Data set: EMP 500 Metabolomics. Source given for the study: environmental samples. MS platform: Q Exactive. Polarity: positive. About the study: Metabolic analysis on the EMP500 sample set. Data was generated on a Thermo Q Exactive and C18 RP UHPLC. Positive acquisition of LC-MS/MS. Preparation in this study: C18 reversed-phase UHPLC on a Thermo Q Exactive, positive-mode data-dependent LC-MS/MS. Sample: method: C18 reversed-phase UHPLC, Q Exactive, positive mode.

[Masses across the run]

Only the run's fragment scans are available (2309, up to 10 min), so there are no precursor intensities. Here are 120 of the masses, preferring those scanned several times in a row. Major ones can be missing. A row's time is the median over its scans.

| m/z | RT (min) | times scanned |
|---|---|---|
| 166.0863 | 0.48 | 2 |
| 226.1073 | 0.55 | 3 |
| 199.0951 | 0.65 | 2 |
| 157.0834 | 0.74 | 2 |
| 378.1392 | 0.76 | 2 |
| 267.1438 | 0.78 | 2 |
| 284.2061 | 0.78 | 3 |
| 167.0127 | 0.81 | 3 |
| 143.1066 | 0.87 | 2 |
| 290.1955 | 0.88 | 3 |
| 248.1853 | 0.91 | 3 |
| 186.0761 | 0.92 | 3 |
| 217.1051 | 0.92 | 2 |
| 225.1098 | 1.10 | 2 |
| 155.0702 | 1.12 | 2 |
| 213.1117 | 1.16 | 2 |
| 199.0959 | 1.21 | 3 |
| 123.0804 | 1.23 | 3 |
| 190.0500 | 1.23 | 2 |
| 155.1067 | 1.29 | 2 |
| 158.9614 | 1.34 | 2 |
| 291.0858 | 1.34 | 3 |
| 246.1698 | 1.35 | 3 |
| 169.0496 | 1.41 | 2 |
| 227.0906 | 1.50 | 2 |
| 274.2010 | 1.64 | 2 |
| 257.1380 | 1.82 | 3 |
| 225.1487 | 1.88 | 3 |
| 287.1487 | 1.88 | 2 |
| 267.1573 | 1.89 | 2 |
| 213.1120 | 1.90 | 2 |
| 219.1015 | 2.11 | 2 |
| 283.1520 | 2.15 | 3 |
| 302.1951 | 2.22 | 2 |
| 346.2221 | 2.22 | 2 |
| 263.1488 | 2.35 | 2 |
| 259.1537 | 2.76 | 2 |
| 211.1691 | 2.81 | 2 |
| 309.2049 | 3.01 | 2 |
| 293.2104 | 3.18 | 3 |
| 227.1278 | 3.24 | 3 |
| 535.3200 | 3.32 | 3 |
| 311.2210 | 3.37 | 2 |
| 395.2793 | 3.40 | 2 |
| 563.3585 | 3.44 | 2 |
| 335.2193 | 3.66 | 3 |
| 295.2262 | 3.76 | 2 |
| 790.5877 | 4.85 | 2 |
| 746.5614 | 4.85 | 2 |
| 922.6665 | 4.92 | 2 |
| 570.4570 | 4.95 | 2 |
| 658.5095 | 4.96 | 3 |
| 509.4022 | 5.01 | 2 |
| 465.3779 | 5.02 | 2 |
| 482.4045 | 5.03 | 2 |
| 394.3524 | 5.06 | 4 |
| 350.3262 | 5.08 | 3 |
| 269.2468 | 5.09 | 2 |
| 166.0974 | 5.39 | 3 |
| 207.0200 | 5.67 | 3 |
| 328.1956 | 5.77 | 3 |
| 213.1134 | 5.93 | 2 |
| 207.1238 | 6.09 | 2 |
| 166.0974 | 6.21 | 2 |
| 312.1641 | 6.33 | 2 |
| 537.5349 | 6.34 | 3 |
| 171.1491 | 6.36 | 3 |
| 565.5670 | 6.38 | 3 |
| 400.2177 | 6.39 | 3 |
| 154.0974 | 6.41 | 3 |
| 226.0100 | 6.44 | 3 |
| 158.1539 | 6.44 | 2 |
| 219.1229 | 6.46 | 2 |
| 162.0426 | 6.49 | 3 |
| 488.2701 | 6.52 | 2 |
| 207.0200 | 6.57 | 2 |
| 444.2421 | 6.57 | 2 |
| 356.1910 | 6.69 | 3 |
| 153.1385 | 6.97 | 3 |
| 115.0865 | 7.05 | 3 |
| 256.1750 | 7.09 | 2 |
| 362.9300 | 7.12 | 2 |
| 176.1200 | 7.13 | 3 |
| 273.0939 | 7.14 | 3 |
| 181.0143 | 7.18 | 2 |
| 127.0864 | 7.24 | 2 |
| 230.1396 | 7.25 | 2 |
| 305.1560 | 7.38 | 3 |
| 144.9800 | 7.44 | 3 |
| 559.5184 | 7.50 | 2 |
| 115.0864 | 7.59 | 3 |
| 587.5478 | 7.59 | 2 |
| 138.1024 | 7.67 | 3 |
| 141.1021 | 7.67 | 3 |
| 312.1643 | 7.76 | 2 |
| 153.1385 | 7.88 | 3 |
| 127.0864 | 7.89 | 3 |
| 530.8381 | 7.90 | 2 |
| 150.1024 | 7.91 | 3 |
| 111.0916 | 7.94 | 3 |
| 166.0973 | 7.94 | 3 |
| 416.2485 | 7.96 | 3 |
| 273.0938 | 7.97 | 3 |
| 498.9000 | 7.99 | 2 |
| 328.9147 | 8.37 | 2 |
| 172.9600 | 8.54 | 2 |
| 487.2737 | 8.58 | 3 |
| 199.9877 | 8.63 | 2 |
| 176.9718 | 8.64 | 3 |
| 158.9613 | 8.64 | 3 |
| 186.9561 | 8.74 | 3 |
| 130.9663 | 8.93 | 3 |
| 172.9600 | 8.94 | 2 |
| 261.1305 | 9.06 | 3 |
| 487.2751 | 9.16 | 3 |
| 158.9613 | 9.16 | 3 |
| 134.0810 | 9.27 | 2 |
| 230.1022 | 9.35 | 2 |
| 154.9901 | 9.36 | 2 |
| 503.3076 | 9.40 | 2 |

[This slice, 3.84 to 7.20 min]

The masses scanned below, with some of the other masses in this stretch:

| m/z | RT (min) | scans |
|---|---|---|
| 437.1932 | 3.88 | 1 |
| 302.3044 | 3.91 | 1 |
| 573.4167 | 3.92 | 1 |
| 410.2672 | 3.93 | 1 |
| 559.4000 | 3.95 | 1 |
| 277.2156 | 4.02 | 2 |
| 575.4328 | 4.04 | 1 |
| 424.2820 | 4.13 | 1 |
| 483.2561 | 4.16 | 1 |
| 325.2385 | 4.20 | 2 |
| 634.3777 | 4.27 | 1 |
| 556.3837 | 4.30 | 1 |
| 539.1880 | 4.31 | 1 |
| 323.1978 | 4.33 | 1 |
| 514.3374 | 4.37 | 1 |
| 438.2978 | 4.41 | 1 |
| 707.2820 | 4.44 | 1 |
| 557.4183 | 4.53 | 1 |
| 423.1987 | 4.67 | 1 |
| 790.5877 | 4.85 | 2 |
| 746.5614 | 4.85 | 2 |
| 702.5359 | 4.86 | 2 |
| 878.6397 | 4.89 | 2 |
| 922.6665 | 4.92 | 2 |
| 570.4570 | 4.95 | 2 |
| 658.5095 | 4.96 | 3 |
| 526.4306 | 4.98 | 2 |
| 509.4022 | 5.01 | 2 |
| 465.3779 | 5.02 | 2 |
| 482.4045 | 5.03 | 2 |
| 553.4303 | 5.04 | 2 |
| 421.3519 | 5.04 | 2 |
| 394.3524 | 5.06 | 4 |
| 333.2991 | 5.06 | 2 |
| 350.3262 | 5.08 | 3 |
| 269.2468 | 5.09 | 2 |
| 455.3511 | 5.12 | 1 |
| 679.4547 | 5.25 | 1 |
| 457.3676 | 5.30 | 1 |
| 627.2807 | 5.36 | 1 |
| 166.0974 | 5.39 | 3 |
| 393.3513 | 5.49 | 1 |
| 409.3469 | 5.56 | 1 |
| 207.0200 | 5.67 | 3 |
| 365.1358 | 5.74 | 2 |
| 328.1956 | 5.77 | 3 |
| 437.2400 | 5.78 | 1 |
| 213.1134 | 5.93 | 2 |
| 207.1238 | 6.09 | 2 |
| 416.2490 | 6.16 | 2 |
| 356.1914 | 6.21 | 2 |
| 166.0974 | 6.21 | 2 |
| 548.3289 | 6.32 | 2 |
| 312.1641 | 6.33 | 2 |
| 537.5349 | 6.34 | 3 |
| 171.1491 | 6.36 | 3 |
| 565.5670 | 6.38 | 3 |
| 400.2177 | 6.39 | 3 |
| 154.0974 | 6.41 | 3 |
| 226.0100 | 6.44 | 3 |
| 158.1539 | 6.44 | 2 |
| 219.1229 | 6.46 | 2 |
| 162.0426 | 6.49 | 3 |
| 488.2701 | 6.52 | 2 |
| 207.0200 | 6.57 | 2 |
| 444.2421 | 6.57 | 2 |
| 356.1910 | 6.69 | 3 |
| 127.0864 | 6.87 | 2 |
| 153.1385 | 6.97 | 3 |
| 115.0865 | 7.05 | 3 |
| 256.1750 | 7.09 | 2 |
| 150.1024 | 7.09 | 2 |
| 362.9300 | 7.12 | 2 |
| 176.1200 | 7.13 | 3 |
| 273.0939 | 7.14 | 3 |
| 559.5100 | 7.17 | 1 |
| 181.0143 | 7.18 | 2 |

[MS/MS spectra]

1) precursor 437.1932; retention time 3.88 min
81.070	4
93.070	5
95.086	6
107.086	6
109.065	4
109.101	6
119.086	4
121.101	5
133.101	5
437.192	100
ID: C21H34KO7+; most likely C21H34O7 as [M+K]+. No structure assigned. (p = 0.79).
Annotated peaks: 437.192: C21H34KO7+ precursor | 133.101: C10H13+ | 121.101: C9H13+ | 119.086: C9H11+ | 109.101: C8H13+ | 109.065: C7H9O+ | 107.086: C8H11+ | 95.086: C7H11+ | 93.070: C7H9+ | 81.070: C6H9+

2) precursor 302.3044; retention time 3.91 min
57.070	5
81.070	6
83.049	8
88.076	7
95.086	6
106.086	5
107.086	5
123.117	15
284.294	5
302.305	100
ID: Ion formula C18H40NO2+; adduct and structure open. (p = 0.95).
Annotated peaks: 302.305: C18H40NO2+ precursor | 284.294: C18H38NO+ | 123.117: C9H15+ | 107.086: C8H11+ | 95.086: C7H11+ | 83.049: C5H7O+ | 81.070: C6H9+ | 57.070: C4H9+

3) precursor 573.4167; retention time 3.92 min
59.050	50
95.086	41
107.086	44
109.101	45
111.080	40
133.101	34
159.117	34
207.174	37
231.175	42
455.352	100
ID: Precursor ion composition C35H57O6+; no structure assigned.
Annotated peaks: 455.352: C30H47O3+ | 231.175: C16H23O+ | 207.174: C14H23O+ | 159.117: C12H15+ | 133.101: C10H13+ | 111.080: C7H11O+ | 109.101: C8H13+ | 107.086: C8H11+ | 95.086: C7H11+ | 59.050: C3H7O+

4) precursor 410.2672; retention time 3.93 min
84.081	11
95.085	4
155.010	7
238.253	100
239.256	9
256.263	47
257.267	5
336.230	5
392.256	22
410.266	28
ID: [M+H]+ of LPE O-14:1, C19H40NO6P. (p = 0.92).
Annotated peaks: 410.266: C19H41NO6P+ precursor | 392.256: C19H39NO5P+ | 336.230: C16H35NO4P+ | 256.263: C16H34NO+ | 238.253: C16H32N+ | 155.010: C3H8O5P+ | 95.085: C7H11+ | 84.081: C5H10N+

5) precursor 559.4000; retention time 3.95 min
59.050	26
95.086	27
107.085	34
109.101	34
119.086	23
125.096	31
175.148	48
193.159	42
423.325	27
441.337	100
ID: Best ion formula, uncertain: C34H55O6+. (p = 0.57).
Annotated peaks: 441.337: C29H45O3+ | 423.325: C29H43O2+ | 193.159: C13H21O+ | 175.148: C13H19+ | 125.096: C8H13O+ | 119.086: C9H11+ | 109.101: C8H13+ | 107.085: C8H11+ | 95.086: C7H11+ | 59.050: C3H7O+

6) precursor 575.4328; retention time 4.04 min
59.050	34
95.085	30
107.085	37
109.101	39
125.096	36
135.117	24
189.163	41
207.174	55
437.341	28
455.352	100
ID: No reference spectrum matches. Tentative formulas, best first: C35H59O6+ 0.14. Small ions: 135.117 C10H15+, 125.096 C8H13O+, 109.101 C8H13+, 107.085 C8H11+, 95.085 C7H11+, 59.050 C3H7O+.

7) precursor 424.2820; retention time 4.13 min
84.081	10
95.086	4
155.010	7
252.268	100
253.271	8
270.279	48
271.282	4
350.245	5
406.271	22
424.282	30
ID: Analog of LPE O-16:1; mass difference -14.0157, -CH2. Ion C20H43NO6P+, neutral C20H42NO6P. Reads as one CH2 fewer (demethylated form or lower homolog). The link is tentative.
Annotated peaks: 424.282: C20H43NO6P+ precursor | 406.271: C20H41NO5P+ | 350.245: C17H37NO4P+ | 270.279: C17H36NO+ | 252.268: C17H34N+ | 155.010: C3H8O5P+ | 95.086: C7H11+ | 84.081: C5H10N+

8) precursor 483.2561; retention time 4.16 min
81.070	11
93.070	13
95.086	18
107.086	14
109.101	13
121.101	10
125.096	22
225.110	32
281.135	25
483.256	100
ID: C23H40NaO9+; most likely C23H40O9 as [M+Na]+. No structure assigned. (p = 0.94).
Annotated peaks: 483.256: C23H40NaO9+ precursor | 281.135: C13H22NaO5+ | 225.110: C10H18NaO4+ | 125.096: C8H13O+ | 121.101: C9H13+ | 109.101: C8H13+ | 107.086: C8H11+ | 95.086: C7H11+ | 93.070: C7H9+ | 81.070: C6H9+

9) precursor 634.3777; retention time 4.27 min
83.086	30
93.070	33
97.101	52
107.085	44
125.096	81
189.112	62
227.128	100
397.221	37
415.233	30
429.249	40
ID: C31H56NO12+; most likely C31H52O12 as [M+NH4]+. No structure assigned. (p = 0.95).
Annotated peaks: 429.249: C22H37O8+ | 415.233: C21H35O8+ | 397.221: C21H33O7+ | 227.128: C12H19O4+ | 189.112: C9H17O4+ | 125.096: C8H13O+ | 107.085: C8H11+ | 97.101: C7H13+ | 93.070: C7H9+ | 83.086: C6H11+

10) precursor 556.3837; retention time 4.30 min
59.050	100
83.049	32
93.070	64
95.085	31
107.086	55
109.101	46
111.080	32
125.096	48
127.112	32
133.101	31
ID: Best ion formula, uncertain: C30H54NO8+. Another ion of the same compound would help confirm this. (p = 0.71).
Annotated peaks: 133.101: C10H13+ | 127.112: C8H15O+ | 125.096: C8H13O+ | 111.080: C7H11O+ | 109.101: C8H13+ | 107.086: C8H11+ | 95.085: C7H11+ | 93.070: C7H9+ | 83.049: C5H7O+ | 59.050: C3H7O+

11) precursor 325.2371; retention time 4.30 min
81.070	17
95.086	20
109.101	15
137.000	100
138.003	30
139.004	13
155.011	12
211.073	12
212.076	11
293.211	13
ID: C19H33O4+; most likely C19H32O4 as [M+H]+. No structure assigned. Much of the strong signal is not assigned to this ion.

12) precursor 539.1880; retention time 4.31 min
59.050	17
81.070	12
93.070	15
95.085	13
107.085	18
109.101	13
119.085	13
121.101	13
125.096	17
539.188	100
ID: C27H32NaO10+; most likely C27H32O10 as [M+Na]+. No structure assigned. (p = 0.91). Class: Benzene and substituted derivatives. Another ion of the same compound would help confirm this.
Annotated peaks: 539.188: C27H32NaO10+ precursor | 125.096: C8H13O+ | 121.101: C9H13+ | 119.085: C9H11+ | 109.101: C8H13+ | 107.085: C8H11+ | 95.085: C7H11+ | 93.070: C7H9+ | 81.070: C6H9+ | 59.050: C3H7O+

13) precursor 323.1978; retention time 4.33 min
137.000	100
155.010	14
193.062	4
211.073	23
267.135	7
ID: Likely butyl 3-dibutoxyphosphorylpropanoate, CCCCOC(=O)CCP(=O)(OCCCC)OCCCC (C15H31O5P, [M+H]+). (p = 0.73). Class: Organic phosphonic acids and derivatives.
Ranked candidates for C15H31O5P [M+H]+: butyl 3-dibutoxyphosphorylpropanoate, CCCCOC(=O)CCP(=O)(OCCCC)OCCCC (73%) | not listed (27%)
Annotated peaks: 267.135: C11H24O5P+ | 211.073: C7H16O5P+ | 193.062: C7H14O4P+ | 155.010: C3H8O5P+ | 137.000: C3H6O4P+

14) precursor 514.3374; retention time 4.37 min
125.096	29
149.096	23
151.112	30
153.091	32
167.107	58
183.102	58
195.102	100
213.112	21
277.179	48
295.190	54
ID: C27H48NO8+; most likely C27H44O8 as [M+NH4]+. No structure assigned. (p = 0.95).
Annotated peaks: 295.190: C17H27O4+ | 277.179: C17H25O3+ | 213.112: C11H17O4+ | 195.102: C11H15O3+ | 183.102: C10H15O3+ | 167.107: C10H15O2+ | 153.091: C9H13O2+ | 151.112: C10H15O+ | 149.096: C10H13O+ | 125.096: C8H13O+

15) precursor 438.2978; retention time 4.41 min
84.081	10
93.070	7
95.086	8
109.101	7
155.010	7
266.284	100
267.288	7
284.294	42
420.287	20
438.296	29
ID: Level 3: C21H44NO6P | [M+H]+ | LPE O-16:1 or isomer. Class: ether lysophosphatidylethanolamine.
Annotated peaks: 438.296: C21H45NO6P+ precursor | 420.287: C21H43NO5P+ | 284.294: C18H38NO+ | 266.284: C18H36N+ | 155.010: C3H8O5P+ | 95.086: C7H11+ | 84.081: C5H10N+

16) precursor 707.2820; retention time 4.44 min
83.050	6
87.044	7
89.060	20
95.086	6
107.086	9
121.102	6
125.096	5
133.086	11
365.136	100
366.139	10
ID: Best ion formula, uncertain: C40H44NaO10+. (p = 0.59).
Annotated peaks: 365.136: C20H22NaO5+ | 125.096: C8H13O+ | 121.102: C9H13+ | 107.086: C8H11+ | 95.086: C7H11+ | 87.044: C4H7O2+ | 83.050: C5H7O+

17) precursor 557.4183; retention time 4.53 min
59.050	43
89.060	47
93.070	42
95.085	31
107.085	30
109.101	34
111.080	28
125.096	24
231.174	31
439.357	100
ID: C35H57O5+; most likely C35H56O5 as [M+H]+. No structure assigned. (p = 0.75).
Annotated peaks: 439.357: C30H47O2+ | 231.174: C16H23O+ | 125.096: C8H13O+ | 111.080: C7H11O+ | 109.101: C8H13+ | 107.085: C8H11+ | 95.085: C7H11+ | 93.070: C7H9+ | 59.050: C3H7O+

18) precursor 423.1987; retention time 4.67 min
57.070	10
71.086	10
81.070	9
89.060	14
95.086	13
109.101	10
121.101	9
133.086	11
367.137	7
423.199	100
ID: C20H32NaO8+; most likely C20H32O8 as [M+Na]+. No structure assigned. (p = 0.91). Class: Carboxylic acids and derivatives. Another ion of the same compound would help confirm this.
Annotated peaks: 423.199: C20H32NaO8+ precursor | 367.137: C16H24NaO8+ | 133.086: C6H13O3+ | 121.101: C9H13+ | 109.101: C8H13+ | 95.086: C7H11+ | 89.060: C4H9O2+ | 81.070: C6H9+ | 71.086: C5H11+ | 57.070: C4H9+

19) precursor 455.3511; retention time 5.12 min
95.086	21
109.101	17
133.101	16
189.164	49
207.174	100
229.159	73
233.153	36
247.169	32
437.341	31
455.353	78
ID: Ion formula C30H47O3+; adduct and structure open. (p = 1.00). Class: Prenol lipids.
Annotated peaks: 455.353: C30H47O3+ precursor | 437.341: C30H45O2+ | 247.169: C16H23O2+ | 233.153: C15H21O2+ | 229.159: C16H21O+ | 207.174: C14H23O+ | 189.164: C14H21+ | 133.101: C10H13+ | 109.101: C8H13+ | 95.086: C7H11+

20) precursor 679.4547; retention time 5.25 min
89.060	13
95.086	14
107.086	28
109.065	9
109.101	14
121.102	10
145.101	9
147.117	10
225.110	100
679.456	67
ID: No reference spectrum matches. Tentative formulas, best first: C40H64NaO7+ 0.12. Small ions: 147.117 C11H15+, 145.101 C11H13+, 121.102 C9H13+, 109.101 C8H13+, 109.065 C7H9O+, 107.086 C8H11+, 95.086 C7H11+, 89.060 C4H9O2+.

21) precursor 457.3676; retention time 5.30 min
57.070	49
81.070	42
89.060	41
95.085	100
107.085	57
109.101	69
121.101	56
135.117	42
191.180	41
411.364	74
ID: C30H48O3, [M+H]+: Ursolic acid or an isomer (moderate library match). CC1CCC2(C(=O)O)CCC3(C)C(=CCC4C5(C)CCC(O)C(C)(C)C5CCC43C)C2C1C Alternative with the same formula: Oleanolic acid (CC1(C)CCC2(C(=O)O)CCC3(C)C(=CCC4C5(C)CCC(O)C(C)(C)C5CCC43C)C2C1). Compound class: Lipids and lipid-like molecules / Prenol lipids.
Annotated peaks: 411.364: C29H47O+ | 191.180: C14H23+ | 135.117: C10H15+ | 121.101: C9H13+ | 109.101: C8H13+ | 107.085: C8H11+ | 95.085: C7H11+ | 81.070: C6H9+ | 57.070: C4H9+

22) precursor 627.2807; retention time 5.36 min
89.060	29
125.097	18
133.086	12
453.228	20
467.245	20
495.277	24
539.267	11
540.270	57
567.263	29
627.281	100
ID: Best ion formula, uncertain: C35H39N4O7+. (p = 0.80).
Ranked candidates for C35H38N4O7 [M+H]+: CCC1c2cc3[nH]c4c(c3C)C(=O)C(O)(C(=O)OC)c4c3nc(cc4[nH]c(cc(n2)C1C)c(C(C)=O)c4C)C(C)C3CCC(=O)O (38%) | CCC1C2C=c3[nH]c4c(c3C)C(=O)C(O)(C(=O)OC)C=4C3=NC(=Cc4[nH]c(c(C(C)=O)c4C)C=C(N2)C1C)C(C)C3C=CC(=O)O (3%) | CCC1c2cc3[nH]c4c(c3C)C(=O)C(O)(C(=O)OC)c4c3[nH]c(cc4nc(cc(n2)C1C)C(C(C)=O)=C4C)C(C)C3CCC(=O)O (in silico) (3%) | not listed (56%)
Annotated peaks: 627.281: C35H39N4O7+ precursor | 567.263: C33H35N4O5+ | 539.267: C32H35N4O4+ | 125.097: C8H13O+

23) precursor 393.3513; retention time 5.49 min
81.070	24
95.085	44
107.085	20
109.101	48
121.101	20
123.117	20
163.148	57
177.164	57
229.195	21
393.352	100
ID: Ion formula C29H45+; adduct and structure open. (p = 1.00).
Annotated peaks: 393.352: C29H45+ precursor | 229.195: C17H25+ | 177.164: C13H21+ | 163.148: C12H19+ | 123.117: C9H15+ | 121.101: C9H13+ | 109.101: C8H13+ | 107.085: C8H11+ | 95.085: C7H11+ | 81.070: C6H9+

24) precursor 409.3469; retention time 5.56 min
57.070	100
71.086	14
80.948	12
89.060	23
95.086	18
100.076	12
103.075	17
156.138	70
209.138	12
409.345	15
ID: Ion formula C29H45O+; adduct and structure open. A better scan would help confirm this. (p = 0.96).
Annotated peaks: 409.345: C29H45O+ precursor | 95.086: C7H11+ | 71.086: C5H11+ | 57.070: C4H9+

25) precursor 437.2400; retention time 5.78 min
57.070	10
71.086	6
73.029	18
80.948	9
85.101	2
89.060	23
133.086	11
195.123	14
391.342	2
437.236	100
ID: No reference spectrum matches. Formula: undetermined. Small ions: 89.060 C4H9O2+, 85.101 C6H13+, 73.029 C3H5O2+, 71.086 C5H11+, 57.070 C4H9+.

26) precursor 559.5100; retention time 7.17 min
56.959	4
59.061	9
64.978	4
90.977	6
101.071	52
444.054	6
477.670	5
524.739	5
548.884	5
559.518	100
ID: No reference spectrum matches. Formula: undetermined. Small ions: 101.071 C4H9N2O+, 59.061 C2H7N2+.

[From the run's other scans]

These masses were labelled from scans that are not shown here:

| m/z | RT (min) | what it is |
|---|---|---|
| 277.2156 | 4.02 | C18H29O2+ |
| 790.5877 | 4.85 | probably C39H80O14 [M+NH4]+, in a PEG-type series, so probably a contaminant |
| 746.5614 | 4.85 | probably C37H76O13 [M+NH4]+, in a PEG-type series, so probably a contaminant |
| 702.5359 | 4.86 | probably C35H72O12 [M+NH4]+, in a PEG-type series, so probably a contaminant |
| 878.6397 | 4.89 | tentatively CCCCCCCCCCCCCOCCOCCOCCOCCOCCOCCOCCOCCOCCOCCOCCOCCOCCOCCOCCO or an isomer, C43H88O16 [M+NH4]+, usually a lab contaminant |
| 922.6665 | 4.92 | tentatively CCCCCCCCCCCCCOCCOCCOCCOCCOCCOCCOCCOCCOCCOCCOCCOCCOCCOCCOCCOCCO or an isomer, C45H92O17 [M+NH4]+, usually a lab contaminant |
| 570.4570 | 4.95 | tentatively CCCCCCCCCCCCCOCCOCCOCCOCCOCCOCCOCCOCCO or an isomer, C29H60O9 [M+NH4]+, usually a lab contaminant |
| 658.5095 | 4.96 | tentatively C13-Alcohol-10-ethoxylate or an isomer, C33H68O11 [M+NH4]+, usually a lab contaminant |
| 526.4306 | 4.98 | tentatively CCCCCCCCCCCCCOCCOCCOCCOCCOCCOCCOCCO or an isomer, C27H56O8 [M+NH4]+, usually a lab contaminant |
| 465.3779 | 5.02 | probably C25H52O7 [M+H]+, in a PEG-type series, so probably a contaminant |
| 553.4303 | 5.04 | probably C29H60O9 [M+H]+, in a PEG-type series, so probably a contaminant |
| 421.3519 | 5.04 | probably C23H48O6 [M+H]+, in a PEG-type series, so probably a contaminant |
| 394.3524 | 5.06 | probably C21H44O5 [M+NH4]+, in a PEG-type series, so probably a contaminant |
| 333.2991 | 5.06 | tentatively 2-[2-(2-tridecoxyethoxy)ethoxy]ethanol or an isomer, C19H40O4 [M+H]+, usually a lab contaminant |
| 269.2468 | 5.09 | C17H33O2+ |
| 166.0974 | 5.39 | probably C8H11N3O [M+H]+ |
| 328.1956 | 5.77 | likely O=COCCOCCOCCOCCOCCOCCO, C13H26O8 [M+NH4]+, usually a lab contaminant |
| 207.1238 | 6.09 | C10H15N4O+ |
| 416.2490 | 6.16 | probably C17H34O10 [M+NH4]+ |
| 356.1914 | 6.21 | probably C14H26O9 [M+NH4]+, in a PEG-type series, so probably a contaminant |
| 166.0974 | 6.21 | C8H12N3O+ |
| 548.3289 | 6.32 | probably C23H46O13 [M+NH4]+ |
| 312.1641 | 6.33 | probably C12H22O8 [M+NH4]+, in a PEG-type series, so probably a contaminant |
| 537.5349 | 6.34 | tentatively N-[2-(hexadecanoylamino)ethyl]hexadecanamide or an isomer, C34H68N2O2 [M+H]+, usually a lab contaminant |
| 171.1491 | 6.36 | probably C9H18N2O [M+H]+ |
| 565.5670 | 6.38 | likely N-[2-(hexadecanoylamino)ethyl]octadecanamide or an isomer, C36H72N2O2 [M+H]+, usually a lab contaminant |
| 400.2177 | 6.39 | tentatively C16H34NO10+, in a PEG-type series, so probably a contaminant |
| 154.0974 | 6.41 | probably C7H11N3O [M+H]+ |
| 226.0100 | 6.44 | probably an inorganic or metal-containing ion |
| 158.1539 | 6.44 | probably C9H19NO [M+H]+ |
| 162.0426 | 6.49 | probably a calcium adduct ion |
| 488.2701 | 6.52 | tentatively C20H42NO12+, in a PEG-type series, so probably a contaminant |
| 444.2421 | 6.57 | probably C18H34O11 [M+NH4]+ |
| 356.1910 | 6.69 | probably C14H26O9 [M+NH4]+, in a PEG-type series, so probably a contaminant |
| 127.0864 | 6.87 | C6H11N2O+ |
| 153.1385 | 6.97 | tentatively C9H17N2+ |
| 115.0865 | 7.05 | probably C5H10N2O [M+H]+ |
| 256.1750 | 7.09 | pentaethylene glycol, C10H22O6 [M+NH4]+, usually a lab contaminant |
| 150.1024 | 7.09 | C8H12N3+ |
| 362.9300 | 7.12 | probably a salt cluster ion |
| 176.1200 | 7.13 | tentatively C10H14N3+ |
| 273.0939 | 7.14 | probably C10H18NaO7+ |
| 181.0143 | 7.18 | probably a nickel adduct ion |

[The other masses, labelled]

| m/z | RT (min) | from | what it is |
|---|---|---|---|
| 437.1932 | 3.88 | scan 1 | probably C21H34O7 [M+K]+ |
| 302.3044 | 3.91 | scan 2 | C18H40NO2+ |
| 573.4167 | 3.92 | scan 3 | C35H57O6+ |
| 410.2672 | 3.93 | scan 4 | LPE O-14:1, C19H40NO6P [M+H]+ |
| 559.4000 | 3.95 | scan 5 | tentatively C34H55O6+ |
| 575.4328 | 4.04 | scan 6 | unknown |
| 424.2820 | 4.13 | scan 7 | C20H43NO6P+ |
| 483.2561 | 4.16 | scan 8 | probably C23H40O9 [M+Na]+ |
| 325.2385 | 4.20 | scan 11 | probably C19H32O4 [M+H]+ (the spectrum may be mixed) |
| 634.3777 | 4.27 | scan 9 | probably C31H52O12 [M+NH4]+ |
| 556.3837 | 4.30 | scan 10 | tentatively C30H54NO8+ |
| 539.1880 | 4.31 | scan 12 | probably C27H32O10 [M+Na]+ |
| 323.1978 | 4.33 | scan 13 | likely butyl 3-dibutoxyphosphorylpropanoate, C15H31O5P [M+H]+, usually a lab contaminant |
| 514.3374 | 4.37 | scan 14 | probably C27H44O8 [M+NH4]+ |
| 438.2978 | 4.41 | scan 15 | tentatively LPE O-16:1 or an isomer, C21H44NO6P [M+H]+ |
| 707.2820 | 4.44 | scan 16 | tentatively C40H44NaO10+ |
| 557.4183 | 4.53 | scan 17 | probably C35H56O5 [M+H]+ |
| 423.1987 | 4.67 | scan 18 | probably C20H32O8 [M+Na]+ |
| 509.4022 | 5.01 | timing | probably [M+H]+ of the molecule that gives 526.4306 (tentatively CCCCCCCCCCCCCOCCOCCOCCOCCOCCOCCOCCO or an isomer), usually a lab contaminant |
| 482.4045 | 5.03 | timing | probably [M+NH4]+ of the molecule that gives 465.3779 (C25H52O7), in a PEG-type series, so probably a contaminant |
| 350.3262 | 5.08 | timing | probably [M+NH4]+ of the molecule that gives 333.2991 (tentatively 2-[2-(2-tridecoxyethoxy)ethoxy]ethanol or an isomer), usually a lab contaminant |
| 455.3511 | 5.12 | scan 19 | C30H47O3+ |
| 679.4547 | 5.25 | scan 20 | unknown |
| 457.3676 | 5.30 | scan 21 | tentatively Ursolic acid or an isomer, C30H48O3 [M+H]+ |
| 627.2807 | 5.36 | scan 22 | tentatively C35H39N4O7+ |
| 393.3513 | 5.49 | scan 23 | C29H45+ |
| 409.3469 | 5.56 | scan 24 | probably C29H45O+ |
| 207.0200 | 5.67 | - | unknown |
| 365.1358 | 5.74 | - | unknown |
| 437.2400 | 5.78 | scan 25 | unknown |
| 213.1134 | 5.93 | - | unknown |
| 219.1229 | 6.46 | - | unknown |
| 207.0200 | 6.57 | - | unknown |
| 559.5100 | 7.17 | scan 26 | unknown |

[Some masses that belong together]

- At 4.98 min, 2 masses probably come from one molecule, tentatively CCCCCCCCCCCCCOCCOCCOCCOCCOCCOCCOCCO or an isomer (C27H56O8), usually a lab contaminant: 526.4306 [M+NH4]+ and 509.4022 [M+H]+.
- At 5.02 min, 2 masses probably come from one molecule, C25H52O7, in a PEG-type series, so probably a contaminant: 465.3779 [M+H]+ and 482.4045 [M+NH4]+.
- At 5.06 min, 2 masses probably come from one molecule, tentatively 2-[2-(2-tridecoxyethoxy)ethoxy]ethanol or an isomer (C19H40O4), usually a lab contaminant: 333.2991 [M+H]+ and 350.3262 [M+NH4]+.